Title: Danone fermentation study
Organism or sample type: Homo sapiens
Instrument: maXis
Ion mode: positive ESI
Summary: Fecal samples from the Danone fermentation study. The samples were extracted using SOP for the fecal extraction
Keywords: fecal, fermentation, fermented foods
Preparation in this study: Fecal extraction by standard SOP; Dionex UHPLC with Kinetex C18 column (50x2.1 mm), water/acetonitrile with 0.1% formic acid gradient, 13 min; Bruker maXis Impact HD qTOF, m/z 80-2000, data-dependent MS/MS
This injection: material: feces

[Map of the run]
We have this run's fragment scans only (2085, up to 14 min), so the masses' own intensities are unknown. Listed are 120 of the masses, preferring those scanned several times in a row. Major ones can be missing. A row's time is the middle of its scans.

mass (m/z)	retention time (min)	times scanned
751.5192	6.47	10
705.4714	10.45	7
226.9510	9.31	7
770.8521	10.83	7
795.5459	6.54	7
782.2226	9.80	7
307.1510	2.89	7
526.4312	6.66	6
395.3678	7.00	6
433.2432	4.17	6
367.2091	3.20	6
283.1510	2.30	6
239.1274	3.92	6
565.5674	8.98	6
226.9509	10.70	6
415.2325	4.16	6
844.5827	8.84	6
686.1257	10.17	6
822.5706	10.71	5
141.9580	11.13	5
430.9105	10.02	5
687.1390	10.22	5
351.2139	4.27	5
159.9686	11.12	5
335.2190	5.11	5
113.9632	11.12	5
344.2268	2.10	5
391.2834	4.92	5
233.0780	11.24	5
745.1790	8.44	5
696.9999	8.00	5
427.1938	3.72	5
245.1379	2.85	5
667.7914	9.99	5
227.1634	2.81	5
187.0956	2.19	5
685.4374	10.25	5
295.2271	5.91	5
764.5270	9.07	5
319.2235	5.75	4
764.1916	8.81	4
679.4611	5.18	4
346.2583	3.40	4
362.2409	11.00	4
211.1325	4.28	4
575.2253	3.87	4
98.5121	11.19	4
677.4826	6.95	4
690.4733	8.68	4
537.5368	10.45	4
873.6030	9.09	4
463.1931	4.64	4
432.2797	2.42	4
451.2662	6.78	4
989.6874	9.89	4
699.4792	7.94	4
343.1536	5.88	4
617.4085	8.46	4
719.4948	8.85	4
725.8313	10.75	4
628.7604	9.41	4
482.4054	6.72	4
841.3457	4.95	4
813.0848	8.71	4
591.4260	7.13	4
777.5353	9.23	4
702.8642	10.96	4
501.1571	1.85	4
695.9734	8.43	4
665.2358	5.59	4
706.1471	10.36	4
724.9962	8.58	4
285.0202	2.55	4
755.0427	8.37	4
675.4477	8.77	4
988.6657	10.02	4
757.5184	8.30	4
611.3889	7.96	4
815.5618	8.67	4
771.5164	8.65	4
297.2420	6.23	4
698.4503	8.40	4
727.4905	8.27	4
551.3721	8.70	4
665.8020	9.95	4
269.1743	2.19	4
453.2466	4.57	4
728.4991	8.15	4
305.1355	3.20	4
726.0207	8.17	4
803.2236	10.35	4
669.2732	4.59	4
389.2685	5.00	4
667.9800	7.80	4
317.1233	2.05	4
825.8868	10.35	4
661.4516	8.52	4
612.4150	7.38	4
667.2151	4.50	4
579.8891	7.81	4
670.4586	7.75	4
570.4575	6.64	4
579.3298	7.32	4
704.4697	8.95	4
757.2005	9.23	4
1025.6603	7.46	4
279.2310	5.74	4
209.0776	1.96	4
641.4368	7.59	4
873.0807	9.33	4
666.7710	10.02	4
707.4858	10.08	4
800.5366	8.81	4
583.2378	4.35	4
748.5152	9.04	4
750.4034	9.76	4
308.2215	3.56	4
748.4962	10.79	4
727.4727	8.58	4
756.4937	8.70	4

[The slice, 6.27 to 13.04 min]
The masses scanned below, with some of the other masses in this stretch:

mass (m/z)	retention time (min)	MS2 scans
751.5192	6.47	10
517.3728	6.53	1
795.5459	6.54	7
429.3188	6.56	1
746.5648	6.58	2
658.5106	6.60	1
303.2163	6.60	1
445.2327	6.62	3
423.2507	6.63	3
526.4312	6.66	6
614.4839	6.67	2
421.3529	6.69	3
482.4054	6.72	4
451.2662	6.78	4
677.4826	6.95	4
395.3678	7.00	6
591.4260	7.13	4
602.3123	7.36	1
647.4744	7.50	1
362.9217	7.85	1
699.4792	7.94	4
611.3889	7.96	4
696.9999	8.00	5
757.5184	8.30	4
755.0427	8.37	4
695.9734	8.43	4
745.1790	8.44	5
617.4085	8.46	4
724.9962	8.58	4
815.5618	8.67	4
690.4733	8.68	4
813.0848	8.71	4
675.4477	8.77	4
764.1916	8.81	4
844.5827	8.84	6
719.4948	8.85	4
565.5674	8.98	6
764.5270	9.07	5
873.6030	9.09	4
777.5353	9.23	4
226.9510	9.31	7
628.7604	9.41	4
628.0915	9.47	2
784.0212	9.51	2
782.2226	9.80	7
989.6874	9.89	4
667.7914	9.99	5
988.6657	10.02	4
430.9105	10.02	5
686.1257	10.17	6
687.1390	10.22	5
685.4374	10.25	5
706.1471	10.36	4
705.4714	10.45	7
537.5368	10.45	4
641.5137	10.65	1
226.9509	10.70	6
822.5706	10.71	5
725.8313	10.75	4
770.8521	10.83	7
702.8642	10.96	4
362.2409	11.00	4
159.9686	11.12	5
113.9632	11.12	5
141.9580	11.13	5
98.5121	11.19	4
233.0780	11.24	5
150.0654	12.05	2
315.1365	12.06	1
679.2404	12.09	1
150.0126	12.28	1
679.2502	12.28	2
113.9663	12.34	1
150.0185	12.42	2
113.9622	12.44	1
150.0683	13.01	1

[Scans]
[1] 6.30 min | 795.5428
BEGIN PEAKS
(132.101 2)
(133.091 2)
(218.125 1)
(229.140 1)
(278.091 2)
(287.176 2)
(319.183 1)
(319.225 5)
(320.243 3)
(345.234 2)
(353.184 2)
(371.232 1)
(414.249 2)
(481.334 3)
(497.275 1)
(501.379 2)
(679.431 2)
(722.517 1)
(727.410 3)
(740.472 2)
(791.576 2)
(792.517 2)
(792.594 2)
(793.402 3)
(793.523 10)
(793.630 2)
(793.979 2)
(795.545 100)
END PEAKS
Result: Best ion formula, uncertain: C39H80NaO14+. This ion alone may not settle the call.

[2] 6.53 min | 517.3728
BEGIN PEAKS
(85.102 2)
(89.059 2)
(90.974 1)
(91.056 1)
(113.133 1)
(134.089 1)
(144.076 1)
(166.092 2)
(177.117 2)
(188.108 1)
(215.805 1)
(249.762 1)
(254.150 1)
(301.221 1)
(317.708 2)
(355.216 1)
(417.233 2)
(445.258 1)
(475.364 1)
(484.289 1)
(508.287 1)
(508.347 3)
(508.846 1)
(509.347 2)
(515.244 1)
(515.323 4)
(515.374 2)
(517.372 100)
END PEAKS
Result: Best ion formula, uncertain: C26H54NaO8+. A better scan would help confirm this.

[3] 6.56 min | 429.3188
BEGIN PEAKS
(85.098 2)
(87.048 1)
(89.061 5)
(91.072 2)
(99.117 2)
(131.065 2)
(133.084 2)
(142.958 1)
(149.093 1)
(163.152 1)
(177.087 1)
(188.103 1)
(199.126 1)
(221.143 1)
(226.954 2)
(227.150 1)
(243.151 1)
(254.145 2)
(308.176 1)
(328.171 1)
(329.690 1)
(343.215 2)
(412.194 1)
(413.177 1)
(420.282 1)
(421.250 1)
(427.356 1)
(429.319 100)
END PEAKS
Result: Best ion formula, uncertain: C22H46NaO6+. A better scan would help confirm this.

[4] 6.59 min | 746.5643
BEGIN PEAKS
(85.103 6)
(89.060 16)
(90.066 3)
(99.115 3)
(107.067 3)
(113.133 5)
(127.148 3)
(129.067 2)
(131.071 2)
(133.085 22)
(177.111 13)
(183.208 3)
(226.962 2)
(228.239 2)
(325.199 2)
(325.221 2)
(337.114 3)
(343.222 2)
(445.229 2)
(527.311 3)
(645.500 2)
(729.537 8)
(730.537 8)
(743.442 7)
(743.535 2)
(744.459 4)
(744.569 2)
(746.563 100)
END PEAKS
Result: Ion C37H80NO13+, likely [M+NH4]+ of C37H76O13; structure open.

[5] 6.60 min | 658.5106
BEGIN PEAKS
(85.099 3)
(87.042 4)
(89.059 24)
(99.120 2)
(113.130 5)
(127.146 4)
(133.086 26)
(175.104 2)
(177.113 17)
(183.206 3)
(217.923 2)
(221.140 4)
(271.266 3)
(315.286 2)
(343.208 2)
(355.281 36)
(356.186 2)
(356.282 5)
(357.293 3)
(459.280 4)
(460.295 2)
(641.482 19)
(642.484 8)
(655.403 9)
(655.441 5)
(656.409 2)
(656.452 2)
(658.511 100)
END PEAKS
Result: The ion is C33H72NO11+. A better scan would help confirm this.

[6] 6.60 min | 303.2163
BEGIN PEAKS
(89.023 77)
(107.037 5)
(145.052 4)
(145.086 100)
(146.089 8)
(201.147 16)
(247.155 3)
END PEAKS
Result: Ion C16H31O5+, likely [M+H]+ of C16H30O5; structure open. A better scan would help confirm this. Confidence 0.92.
Peak assignments: m/z 145.086 C7H13O3+; m/z 89.023 C3H5O3+
Candidates for C16H30O5 [M+H]+, with the chance of each: 0.45 dibutyl 2-butoxybutanedioate, CCCCOC(=O)CC(OCCCC)C(=O)OCCCC; 0.13 bis(2-methylpropyl) 2-(2-methylpropoxy)butanedioate, CC(C)COC(=O)CC(OCC(C)C)C(=O)OCC(C)C; 0.42 other

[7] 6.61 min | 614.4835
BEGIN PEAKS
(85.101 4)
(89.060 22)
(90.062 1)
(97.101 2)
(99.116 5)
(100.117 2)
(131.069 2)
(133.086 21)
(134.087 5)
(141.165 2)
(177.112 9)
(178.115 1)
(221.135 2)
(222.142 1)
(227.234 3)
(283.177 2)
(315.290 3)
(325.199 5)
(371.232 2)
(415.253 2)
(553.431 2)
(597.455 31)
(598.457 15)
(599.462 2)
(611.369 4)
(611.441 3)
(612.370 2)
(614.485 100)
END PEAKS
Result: [M+NH4]+ of C31H64O10; a weak lead is CCCCCCCCCCCCCOCCOCCOCCOCCOCCOCCOCCOCCOCCO or something close to it. Confidence 0.51.
Peak assignments: m/z 614.485 C31H68NO10+ (precursor); m/z 597.455 C31H65O10+ loss of NH3; m/z 553.431 C29H61O9+ loss of C2H7NO; m/z 415.253 C18H39O10+; m/z 325.199 C18H29O5+; m/z 315.290 C19H39O3+; m/z 177.112 C8H17O4+; m/z 133.086 C6H13O3+; m/z 131.069 C6H11O3+; m/z 99.116 C7H15+; m/z 97.101 C7H13+; m/z 89.060 C4H9O2+; m/z 85.101 C6H13+
Candidates for C31H64O10 [M+NH4]+, with the chance of each: 0.37 CCCCCCCCCCCCCOCCOCCOCCOCCOCCOCCOCCOCCOCCO; 0.06 CC(C)CCCCCCCCCCOCCOCCOCCOCCOCCOCCOCCOCCOCCO; 0.04 CCCCCCCCCCC(C)COCCOCCOCCOCCOCCOCCOCCOCCOCCO; 0.53 other

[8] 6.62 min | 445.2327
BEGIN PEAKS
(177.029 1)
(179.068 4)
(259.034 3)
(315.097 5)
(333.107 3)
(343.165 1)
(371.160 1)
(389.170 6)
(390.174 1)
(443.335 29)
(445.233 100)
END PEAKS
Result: Best ion formula, uncertain: C20H39NaO7P+.

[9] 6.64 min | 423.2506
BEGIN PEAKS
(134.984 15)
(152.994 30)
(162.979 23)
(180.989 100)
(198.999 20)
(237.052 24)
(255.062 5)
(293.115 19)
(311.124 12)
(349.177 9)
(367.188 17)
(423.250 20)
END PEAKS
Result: [M+H]+ of C20H39O7P, probably dibutyl 2-dibutoxyphosphorylbutanedioate, CCCCOC(=O)CC(C(=O)OCCCC)P(=O)(OCCCC)OCCCC. Confidence 0.76.
Peak assignments: m/z 423.250 C20H40O7P+ (precursor); m/z 367.188 C16H32O7P+ loss of C4H8; m/z 349.177 C16H30O6P+ loss of C4H10O; m/z 311.124 C12H24O7P+; m/z 293.115 C12H22O6P+; m/z 255.062 C8H16O7P+; m/z 237.052 C8H14O6P+; m/z 198.999 C4H8O7P+; m/z 180.989 C4H6O6P+; m/z 162.979 C4H4O5P+; m/z 152.994 C3H6O5P+; m/z 134.984 C3H4O4P+
Candidates for C20H39O7P [M+H]+, with the chance of each: 0.76 dibutyl 2-dibutoxyphosphorylbutanedioate, CCCCOC(=O)CC(C(=O)OCCCC)P(=O)(OCCCC)OCCCC; 0.24 other

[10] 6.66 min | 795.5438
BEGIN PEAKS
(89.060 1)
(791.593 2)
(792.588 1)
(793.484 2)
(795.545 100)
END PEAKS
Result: Best ion formula, uncertain: C39H80NaO14+. This ion alone may not settle the call.

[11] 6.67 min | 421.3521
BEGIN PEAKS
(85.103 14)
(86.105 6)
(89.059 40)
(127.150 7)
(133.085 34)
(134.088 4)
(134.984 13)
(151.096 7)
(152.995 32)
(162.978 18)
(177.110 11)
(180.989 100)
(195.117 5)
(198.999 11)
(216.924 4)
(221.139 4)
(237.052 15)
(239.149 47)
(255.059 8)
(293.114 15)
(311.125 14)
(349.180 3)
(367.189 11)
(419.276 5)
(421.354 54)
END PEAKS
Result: Ion C23H49O6+, likely [M+H]+ of C23H48O6; structure open. Much of the strong signal is not assigned to this ion.

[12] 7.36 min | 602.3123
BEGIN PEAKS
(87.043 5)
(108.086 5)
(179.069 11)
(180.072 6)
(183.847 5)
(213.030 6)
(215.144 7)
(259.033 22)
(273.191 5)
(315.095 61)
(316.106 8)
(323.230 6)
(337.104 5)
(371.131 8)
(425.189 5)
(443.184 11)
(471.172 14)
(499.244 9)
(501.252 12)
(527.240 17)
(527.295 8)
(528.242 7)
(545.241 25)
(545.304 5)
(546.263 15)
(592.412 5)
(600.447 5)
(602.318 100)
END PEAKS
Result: Best ion formula, uncertain: C28H51NaO10P+. The selected precursor is its M+1 isotope peak. Confidence 0.68.

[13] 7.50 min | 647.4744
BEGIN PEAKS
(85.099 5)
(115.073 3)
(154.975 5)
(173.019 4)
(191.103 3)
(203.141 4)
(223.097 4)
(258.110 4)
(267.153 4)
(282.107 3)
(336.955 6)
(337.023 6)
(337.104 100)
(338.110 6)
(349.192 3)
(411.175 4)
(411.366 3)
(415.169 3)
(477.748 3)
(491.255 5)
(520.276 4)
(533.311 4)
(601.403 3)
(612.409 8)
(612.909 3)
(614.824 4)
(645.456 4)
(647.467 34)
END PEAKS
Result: Candidate ion formulas, none certain: C34H68N2O7P+, score 0.11. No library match.

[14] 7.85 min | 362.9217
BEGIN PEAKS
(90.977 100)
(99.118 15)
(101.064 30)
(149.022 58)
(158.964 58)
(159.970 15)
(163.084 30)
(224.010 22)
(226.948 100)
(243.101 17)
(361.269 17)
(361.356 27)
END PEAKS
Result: Likely inorganic or metal-containing ion. A better scan would help confirm this. Confidence 0.77.

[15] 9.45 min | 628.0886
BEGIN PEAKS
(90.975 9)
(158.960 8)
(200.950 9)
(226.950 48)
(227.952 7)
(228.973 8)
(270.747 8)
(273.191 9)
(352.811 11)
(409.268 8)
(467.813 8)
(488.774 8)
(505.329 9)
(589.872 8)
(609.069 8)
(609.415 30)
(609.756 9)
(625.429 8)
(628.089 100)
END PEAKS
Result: Likely inorganic or metal-containing ion. Confidence 0.65.

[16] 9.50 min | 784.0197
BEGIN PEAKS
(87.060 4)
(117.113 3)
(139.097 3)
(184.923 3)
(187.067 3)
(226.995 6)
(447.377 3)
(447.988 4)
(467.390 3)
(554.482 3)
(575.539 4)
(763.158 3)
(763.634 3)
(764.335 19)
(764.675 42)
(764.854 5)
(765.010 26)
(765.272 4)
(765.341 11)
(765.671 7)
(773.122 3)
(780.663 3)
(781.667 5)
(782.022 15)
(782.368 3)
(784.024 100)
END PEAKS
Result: Low-mass fragments fit 139.097 C6H11N4+, 117.113 C4H13N4+. No formula scored well. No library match.

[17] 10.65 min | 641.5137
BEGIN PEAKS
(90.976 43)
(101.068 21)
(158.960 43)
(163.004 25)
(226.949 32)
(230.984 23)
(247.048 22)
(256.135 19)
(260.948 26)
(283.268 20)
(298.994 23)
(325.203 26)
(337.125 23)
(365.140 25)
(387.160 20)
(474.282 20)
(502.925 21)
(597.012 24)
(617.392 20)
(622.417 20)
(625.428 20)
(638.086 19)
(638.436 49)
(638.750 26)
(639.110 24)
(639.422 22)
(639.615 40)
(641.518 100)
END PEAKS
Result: Best ion formula, uncertain: C41H69O5+. A better scan would help confirm this.

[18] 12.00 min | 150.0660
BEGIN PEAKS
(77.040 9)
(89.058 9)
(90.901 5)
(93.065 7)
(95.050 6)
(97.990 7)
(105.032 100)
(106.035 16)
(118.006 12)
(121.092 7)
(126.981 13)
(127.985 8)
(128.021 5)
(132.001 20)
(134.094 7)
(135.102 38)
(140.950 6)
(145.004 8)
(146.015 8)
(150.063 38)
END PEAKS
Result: The ion is C7H8N3O+. A better scan would help confirm this. Confidence 0.94.
Peak assignments: m/z 105.032 C5H3N3+•
Candidates for C7H7N3O [M+H]+, with the chance of each: 0.14 N-diazenylbenzamide, N=NNC(=O)c1ccccc1; 0.86 other

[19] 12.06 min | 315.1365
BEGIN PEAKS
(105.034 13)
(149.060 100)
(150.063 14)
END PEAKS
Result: Candidate ion formulas, none certain: C14H23N2O4S+, score 0.12. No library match.

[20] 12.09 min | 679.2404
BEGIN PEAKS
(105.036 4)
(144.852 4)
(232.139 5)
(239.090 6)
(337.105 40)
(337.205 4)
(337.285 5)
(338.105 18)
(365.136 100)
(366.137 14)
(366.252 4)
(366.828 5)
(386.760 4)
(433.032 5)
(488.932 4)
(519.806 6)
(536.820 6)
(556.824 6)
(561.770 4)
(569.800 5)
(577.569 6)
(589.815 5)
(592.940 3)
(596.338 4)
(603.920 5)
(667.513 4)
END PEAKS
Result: Best ion formula, uncertain: C35H35N8O5S+. A better scan would help confirm this. Confidence 0.72.
Peak assignments: m/z 239.090 C12H15O5+; m/z 232.139 C8H18N5O3+
Candidates for C35H34N8O5S [M+H]+, with the chance of each: 0.19 [C-]#[N+]C(=Cc1cc2c(s1)-c1ccc(N(C)CCOC(=O)NCc3ccc(COc4nc(N)nc5nc[nH]c45)cc3)cc1C2(C)C)C(=O)OC; 0.07 COC(=O)C(C#N)=Cc1cc2c(s1)-c1ccc(N(C)CCOC(=O)NCc3ccc(COc4nc(N)nc5nc[nH]c45)cc3)cc1C2(C)C; 0.74 other

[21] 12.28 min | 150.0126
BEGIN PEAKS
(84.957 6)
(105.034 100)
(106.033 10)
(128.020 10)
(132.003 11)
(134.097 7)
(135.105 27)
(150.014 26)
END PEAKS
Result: Precursor loses H2O to 132.003. No formula scored well. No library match.

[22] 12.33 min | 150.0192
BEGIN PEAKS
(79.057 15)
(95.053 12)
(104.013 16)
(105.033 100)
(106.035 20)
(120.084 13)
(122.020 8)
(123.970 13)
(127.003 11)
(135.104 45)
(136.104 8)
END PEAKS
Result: Precursor loses CH2O2 to 104.013. No formula scored well. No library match.

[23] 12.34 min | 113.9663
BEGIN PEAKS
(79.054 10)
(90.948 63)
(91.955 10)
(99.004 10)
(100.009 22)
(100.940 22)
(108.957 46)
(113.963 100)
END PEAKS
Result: Likely inorganic or metal-containing ion. A better scan would help confirm this. Confidence 0.77.

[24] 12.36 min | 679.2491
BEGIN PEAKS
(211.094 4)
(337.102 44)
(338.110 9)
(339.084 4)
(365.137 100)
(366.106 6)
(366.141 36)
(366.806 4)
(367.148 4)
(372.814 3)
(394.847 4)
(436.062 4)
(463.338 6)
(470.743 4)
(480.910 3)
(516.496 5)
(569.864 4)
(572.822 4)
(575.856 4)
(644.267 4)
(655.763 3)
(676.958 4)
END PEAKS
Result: Candidate ion formulas, none certain: C35H39N2O12+, score 0.10. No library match.

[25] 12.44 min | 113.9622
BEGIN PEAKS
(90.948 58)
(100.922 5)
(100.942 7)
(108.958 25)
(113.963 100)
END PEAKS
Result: Likely inorganic or metal-containing ion. A better scan would help confirm this. Confidence 0.55.

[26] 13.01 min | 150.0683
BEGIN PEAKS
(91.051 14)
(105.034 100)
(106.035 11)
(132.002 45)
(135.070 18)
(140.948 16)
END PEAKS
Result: Best ion formula, uncertain: C6H13ClNO+.

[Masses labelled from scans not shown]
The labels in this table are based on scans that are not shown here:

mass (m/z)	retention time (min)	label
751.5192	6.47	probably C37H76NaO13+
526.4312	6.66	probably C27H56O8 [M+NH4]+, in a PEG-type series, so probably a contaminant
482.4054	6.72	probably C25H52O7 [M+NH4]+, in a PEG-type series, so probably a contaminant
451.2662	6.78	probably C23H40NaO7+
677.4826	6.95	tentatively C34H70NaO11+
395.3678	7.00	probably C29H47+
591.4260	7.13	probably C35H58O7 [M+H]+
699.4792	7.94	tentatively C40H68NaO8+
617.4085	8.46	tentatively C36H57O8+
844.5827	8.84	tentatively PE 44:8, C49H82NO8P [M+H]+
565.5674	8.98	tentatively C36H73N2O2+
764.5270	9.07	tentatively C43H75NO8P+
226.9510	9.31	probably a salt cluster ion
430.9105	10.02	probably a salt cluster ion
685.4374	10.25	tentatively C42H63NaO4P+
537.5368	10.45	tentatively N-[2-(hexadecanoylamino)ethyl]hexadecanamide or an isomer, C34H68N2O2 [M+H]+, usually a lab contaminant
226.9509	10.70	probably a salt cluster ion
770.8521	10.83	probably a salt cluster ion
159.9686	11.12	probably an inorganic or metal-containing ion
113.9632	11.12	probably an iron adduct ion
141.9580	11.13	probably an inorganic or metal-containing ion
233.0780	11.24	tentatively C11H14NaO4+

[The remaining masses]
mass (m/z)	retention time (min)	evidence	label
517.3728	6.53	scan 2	tentatively C26H54NaO8+
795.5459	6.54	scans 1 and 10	tentatively C39H80NaO14+
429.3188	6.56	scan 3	tentatively C22H46NaO6+
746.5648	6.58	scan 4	probably C37H76O13 [M+NH4]+, in a PEG-type series, so probably a contaminant
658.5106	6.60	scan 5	probably C33H72NO11+, in a PEG-type series, so probably a contaminant
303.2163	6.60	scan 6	probably C16H30O5 [M+H]+
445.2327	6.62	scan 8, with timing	probably [M+Na]+ of the molecule that gives 423.2507 (likely dibutyl 2-dibutoxyphosphorylbutanedioate), usually a lab contaminant
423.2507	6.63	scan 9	likely dibutyl 2-dibutoxyphosphorylbutanedioate, C20H39O7P [M+H]+, usually a lab contaminant
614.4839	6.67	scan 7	tentatively CCCCCCCCCCCCCOCCOCCOCCOCCOCCOCCOCCOCCOCCO or an isomer, C31H64O10 [M+NH4]+, usually a lab contaminant
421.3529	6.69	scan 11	probably C23H48O6 [M+H]+ (the spectrum may be mixed)
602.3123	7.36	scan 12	perhaps an isotope peak of C28H51NaO10P+
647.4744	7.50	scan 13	not assigned
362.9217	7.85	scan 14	probably an inorganic or metal-containing ion
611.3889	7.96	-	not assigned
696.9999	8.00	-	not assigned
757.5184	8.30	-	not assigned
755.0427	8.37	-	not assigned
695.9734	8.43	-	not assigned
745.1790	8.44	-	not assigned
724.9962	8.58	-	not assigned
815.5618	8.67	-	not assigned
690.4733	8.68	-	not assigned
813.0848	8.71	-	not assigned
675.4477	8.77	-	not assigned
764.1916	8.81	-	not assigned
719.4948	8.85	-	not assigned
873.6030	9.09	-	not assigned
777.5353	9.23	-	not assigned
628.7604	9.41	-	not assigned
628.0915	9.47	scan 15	probably an inorganic or metal-containing ion
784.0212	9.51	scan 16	not assigned
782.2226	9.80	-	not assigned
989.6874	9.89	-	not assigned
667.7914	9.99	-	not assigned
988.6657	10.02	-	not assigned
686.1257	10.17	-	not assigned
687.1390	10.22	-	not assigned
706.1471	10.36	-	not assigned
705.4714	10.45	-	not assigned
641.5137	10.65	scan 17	tentatively C41H69O5+
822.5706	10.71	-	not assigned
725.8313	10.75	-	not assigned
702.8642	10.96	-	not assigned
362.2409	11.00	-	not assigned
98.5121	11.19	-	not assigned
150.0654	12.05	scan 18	probably C7H8N3O+
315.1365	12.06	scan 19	not assigned
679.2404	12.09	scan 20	tentatively C35H35N8O5S+
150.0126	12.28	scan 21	not assigned
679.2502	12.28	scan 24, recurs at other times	not assigned (perhaps background, or a peak's tail)
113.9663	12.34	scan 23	probably an inorganic or metal-containing ion
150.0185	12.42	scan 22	not assigned
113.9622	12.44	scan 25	probably an inorganic or metal-containing ion
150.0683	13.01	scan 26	tentatively C6H13ClNO+

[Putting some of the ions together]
- At 6.63 min, 2 masses probably come from one molecule, likely dibutyl 2-dibutoxyphosphorylbutanedioate (C20H39O7P), usually a lab contaminant: 423.2507 [M+H]+ and 445.2327 [M+Na]+.